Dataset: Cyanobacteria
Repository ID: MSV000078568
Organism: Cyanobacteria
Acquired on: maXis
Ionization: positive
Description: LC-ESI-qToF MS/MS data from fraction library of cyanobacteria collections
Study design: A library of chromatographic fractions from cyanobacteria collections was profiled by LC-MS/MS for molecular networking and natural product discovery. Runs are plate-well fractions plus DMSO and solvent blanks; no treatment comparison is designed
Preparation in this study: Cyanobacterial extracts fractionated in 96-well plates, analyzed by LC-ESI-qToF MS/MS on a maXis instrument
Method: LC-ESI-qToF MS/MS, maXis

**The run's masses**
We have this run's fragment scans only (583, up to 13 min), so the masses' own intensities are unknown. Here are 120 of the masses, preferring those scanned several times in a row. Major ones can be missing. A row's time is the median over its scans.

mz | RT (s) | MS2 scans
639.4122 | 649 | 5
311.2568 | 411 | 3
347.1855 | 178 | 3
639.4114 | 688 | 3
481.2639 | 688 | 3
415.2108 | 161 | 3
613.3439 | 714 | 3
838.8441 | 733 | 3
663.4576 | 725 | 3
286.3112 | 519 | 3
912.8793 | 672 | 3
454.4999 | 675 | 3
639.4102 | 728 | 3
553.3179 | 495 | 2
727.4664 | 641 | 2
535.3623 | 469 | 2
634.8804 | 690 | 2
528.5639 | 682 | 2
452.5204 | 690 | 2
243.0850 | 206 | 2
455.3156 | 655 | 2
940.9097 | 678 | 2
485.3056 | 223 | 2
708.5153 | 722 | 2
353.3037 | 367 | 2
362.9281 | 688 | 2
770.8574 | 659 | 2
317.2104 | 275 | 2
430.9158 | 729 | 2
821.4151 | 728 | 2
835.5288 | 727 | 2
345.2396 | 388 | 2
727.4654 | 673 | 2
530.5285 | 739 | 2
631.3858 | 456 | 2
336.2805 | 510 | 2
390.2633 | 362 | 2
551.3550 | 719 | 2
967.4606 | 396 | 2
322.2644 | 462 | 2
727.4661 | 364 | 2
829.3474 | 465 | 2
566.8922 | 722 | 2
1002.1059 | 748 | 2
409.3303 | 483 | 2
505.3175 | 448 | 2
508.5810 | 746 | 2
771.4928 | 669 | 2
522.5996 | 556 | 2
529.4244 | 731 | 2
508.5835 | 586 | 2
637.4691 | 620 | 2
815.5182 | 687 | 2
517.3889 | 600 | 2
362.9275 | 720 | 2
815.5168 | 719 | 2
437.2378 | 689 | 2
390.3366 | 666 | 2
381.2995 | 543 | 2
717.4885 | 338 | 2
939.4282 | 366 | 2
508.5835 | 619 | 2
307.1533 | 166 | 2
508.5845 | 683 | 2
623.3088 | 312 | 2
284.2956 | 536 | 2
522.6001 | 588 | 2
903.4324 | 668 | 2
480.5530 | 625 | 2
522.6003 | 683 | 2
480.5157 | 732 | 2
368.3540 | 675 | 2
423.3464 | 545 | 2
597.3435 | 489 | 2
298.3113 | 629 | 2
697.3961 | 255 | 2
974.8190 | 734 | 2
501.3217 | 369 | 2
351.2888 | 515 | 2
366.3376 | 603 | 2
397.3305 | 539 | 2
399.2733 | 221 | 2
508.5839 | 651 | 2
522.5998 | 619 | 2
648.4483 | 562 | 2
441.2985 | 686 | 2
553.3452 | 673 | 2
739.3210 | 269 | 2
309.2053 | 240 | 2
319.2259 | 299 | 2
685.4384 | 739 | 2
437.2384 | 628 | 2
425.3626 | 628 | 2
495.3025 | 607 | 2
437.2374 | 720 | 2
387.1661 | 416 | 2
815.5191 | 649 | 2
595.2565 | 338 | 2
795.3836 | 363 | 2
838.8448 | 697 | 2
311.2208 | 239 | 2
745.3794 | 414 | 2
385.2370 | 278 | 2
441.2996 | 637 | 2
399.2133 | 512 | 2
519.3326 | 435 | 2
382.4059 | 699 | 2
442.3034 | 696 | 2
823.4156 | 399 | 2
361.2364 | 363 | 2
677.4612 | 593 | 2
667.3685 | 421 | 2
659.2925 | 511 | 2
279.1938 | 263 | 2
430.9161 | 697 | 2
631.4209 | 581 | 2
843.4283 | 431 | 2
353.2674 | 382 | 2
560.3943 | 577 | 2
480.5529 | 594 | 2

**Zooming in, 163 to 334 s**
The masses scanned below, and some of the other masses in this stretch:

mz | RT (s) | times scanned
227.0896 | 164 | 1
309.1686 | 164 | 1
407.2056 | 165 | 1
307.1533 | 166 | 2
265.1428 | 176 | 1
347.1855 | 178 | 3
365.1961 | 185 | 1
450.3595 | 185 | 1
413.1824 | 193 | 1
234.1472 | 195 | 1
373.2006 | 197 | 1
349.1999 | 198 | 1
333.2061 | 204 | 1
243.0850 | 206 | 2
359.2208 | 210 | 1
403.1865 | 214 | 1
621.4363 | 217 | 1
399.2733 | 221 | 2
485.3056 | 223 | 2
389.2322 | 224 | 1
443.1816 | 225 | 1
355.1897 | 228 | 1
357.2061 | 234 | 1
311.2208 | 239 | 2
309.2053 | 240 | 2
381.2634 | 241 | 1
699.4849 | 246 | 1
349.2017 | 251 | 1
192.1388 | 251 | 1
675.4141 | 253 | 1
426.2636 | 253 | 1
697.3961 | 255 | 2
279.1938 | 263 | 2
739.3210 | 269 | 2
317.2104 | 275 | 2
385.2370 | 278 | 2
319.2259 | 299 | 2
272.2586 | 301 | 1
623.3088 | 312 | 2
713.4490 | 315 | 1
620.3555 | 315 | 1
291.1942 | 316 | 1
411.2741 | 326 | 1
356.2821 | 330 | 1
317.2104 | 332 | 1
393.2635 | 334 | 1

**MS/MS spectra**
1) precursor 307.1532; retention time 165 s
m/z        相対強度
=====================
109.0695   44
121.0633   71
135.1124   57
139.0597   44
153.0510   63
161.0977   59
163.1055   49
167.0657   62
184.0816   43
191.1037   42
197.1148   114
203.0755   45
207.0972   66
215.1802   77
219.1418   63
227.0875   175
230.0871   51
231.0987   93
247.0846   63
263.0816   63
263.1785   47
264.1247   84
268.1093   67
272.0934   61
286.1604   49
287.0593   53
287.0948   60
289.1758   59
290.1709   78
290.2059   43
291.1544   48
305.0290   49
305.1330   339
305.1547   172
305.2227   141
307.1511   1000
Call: Tentative composition C15H24NaO5+. This spectrum alone may not be enough to confirm it.

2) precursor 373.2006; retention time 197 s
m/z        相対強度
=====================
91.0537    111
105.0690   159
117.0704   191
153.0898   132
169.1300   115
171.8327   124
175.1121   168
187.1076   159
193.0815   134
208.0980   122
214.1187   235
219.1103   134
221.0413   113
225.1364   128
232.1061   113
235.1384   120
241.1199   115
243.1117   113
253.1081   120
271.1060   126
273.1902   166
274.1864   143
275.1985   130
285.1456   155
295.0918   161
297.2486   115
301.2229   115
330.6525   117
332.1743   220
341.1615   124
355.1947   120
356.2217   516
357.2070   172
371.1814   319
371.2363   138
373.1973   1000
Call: Tentative composition C20H30NaO5+. This scan alone may not settle the call.

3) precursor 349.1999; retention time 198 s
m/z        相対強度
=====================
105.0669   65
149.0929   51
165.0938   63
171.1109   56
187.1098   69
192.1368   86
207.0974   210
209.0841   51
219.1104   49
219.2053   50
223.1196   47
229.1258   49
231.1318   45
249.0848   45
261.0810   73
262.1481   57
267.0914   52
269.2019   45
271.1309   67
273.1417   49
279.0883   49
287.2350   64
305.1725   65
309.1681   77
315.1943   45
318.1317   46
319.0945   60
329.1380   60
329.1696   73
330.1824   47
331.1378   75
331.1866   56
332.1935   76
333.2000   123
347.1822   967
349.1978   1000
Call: Tentative composition C20H29O5+. This scan alone may not settle the call.

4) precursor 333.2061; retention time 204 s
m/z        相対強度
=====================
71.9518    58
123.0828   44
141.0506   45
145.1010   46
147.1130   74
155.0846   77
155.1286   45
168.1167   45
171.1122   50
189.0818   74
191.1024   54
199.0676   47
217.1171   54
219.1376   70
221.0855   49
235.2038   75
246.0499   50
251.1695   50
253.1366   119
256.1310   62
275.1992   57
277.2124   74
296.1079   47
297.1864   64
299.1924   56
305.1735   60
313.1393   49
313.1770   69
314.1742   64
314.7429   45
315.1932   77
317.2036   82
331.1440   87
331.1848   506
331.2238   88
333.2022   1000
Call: Tentative composition C20H29O4+. This scan alone may not settle the call.

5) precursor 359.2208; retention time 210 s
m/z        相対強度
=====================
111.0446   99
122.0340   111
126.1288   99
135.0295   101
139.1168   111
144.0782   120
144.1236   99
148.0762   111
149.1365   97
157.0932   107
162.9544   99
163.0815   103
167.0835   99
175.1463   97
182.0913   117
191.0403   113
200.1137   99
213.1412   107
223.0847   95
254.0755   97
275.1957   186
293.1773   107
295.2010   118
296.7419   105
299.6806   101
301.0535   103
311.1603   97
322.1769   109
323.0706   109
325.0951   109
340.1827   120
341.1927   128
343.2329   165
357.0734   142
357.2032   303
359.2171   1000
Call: Tentative composition C22H31O4+. This scan alone may not settle the call. Much of the strong signal is not assigned to this ion.

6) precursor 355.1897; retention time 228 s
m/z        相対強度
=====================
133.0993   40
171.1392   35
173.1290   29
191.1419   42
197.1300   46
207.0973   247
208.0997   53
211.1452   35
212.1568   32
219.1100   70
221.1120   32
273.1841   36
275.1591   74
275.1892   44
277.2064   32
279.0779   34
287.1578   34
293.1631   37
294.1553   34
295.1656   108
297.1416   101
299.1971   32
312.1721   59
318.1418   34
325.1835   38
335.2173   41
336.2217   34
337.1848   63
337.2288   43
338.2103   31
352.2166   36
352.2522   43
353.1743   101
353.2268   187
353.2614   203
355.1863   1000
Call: Tentative composition C20H28NaO4+. This scan alone may not settle the call.

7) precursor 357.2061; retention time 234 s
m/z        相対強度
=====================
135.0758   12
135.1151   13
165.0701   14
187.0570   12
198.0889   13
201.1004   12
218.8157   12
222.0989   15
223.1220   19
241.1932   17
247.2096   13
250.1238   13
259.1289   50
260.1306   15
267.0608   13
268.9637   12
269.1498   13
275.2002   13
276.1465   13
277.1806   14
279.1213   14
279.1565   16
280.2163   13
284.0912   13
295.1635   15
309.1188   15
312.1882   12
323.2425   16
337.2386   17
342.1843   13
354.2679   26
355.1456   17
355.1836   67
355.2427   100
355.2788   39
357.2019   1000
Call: Tentative composition C20H30NaO4+. This scan alone may not settle the call.

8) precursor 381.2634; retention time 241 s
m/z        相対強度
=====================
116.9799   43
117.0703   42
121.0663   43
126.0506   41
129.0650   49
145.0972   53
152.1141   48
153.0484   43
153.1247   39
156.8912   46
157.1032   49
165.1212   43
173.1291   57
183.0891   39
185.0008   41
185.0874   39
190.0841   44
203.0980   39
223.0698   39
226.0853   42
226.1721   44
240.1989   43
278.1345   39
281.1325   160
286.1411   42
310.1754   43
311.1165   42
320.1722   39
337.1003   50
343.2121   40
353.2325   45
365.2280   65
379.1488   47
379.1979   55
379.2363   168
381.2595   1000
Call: Tentative composition C20H38NaO5+. This ion alone may not settle the call.

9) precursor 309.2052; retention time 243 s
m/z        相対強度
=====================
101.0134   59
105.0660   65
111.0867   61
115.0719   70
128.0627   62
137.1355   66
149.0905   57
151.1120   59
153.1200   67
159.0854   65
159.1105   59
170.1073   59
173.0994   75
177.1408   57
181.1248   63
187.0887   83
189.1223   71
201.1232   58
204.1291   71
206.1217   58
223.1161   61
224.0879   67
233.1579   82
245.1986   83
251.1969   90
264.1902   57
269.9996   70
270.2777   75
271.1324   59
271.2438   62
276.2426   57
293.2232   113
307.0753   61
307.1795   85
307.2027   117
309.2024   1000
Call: Tentative composition C18H29O4+. This scan alone may not settle the call.

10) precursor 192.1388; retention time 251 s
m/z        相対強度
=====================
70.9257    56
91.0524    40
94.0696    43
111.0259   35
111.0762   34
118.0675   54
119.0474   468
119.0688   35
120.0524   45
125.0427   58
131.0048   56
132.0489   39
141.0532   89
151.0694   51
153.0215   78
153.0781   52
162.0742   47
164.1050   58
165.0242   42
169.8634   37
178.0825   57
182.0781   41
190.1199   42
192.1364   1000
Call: [M+H]+ of C12H17NO; a weak lead is DEET, CCN(CC)C(=O)c1cccc(C)c1 or something close to it.

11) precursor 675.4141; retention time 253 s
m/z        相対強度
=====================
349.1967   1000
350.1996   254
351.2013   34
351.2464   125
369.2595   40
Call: Tentative composition C36H60NaO10+. Confidence 0.67.
Assigned peaks:
  351.2464 C19H36NaO4+

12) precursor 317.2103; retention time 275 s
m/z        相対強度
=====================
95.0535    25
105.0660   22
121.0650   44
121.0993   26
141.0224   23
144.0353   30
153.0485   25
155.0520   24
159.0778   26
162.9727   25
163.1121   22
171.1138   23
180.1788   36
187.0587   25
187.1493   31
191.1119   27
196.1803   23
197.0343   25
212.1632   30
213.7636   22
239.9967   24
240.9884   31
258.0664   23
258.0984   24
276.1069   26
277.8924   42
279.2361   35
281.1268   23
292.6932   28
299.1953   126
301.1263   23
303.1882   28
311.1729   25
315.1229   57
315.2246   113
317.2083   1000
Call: Tentative composition C20H29O3+. This scan alone may not settle the call.

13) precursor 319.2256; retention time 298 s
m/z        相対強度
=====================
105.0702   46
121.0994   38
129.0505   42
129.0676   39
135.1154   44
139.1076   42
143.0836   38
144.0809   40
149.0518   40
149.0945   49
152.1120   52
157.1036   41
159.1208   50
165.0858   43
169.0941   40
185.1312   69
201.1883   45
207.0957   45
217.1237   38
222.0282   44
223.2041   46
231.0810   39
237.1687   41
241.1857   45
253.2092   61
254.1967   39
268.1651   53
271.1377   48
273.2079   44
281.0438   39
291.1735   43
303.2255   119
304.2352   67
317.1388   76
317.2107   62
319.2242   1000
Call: Tentative composition C20H31O3+. This scan alone may not settle the call.

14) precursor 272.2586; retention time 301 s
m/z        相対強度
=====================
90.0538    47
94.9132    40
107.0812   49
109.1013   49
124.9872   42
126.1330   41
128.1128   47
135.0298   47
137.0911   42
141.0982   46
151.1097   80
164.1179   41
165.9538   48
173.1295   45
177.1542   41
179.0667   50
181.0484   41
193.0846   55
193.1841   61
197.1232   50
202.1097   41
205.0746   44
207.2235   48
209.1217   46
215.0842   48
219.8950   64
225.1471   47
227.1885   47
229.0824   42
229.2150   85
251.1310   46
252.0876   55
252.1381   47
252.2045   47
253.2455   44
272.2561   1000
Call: Tentative composition C16H34NO2+.

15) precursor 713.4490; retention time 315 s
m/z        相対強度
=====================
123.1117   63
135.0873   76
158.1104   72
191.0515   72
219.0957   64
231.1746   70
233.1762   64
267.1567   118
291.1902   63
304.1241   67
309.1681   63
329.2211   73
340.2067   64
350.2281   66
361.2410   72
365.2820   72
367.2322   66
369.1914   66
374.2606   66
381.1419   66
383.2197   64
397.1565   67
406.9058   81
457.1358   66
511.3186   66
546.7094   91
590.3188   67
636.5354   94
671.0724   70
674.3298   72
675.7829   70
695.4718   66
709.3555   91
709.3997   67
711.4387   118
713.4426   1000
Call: Tentative composition C36H66NaO12+. This ion alone may not settle the call.

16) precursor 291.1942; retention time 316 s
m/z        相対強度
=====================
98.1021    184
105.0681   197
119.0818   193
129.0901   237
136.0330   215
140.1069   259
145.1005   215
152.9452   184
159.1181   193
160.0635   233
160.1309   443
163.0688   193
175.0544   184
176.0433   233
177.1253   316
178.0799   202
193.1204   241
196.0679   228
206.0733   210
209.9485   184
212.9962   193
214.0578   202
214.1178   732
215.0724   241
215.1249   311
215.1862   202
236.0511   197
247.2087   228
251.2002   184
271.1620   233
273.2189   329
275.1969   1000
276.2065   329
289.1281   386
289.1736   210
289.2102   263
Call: Tentative composition C16H28NaO3+. This ion alone may not settle the call.

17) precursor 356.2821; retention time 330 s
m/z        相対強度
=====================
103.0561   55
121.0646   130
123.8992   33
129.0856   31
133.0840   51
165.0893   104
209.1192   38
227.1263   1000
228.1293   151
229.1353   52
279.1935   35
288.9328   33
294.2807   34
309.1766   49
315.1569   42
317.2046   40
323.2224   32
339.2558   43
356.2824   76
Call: Tentative composition C20H38NO4+. Confidence 0.58.
Assigned peaks:
  121.0646 C8H9O+
  165.0893 C10H13O2+
  227.1263 C12H19O4+
  339.2558 C20H35O4+ (NH3 lost)
  356.2824 C20H38NO4+ precursor

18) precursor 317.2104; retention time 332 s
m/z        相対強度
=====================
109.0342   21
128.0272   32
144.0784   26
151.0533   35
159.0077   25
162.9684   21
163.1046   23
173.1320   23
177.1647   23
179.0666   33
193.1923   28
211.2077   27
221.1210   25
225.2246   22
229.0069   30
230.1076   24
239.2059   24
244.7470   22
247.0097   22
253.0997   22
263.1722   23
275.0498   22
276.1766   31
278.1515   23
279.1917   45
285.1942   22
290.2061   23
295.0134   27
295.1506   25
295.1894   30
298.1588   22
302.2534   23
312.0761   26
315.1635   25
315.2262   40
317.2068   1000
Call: Tentative composition C20H29O3+. This scan alone may not settle the call.

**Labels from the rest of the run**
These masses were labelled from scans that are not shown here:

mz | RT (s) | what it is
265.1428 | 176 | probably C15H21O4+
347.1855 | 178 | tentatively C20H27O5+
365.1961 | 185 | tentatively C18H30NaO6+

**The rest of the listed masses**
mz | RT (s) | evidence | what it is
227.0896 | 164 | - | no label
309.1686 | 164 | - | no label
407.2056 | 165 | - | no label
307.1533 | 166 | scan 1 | tentatively C15H24NaO5+
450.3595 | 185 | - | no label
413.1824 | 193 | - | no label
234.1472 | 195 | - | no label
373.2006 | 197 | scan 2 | tentatively C20H30NaO5+
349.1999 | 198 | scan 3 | tentatively C20H29O5+
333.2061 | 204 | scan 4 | tentatively C20H29O4+
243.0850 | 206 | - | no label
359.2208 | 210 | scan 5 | tentatively C22H31O4+ (the spectrum may be mixed)
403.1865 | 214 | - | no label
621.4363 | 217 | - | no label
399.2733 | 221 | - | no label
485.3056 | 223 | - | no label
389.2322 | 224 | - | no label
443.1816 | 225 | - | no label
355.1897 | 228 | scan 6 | tentatively C20H28NaO4+
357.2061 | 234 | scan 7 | tentatively C20H30NaO4+
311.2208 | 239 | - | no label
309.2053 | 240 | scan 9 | tentatively C18H29O4+
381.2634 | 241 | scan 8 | tentatively C20H38NaO5+
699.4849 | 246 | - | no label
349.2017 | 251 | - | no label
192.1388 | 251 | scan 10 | tentatively DEET or an isomer, C12H17NO [M+H]+
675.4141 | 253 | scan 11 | tentatively C36H60NaO10+
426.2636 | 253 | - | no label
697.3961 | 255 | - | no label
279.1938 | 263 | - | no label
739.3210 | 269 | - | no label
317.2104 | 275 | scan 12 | tentatively C20H29O3+
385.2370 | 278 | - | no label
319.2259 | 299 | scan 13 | tentatively C20H31O3+
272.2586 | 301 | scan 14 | tentatively C16H34NO2+
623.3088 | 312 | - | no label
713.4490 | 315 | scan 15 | tentatively C36H66NaO12+
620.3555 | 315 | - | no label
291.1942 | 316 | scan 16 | tentatively C16H28NaO3+
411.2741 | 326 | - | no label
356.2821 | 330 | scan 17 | tentatively C20H38NO4+
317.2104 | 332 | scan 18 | tentatively C20H29O3+
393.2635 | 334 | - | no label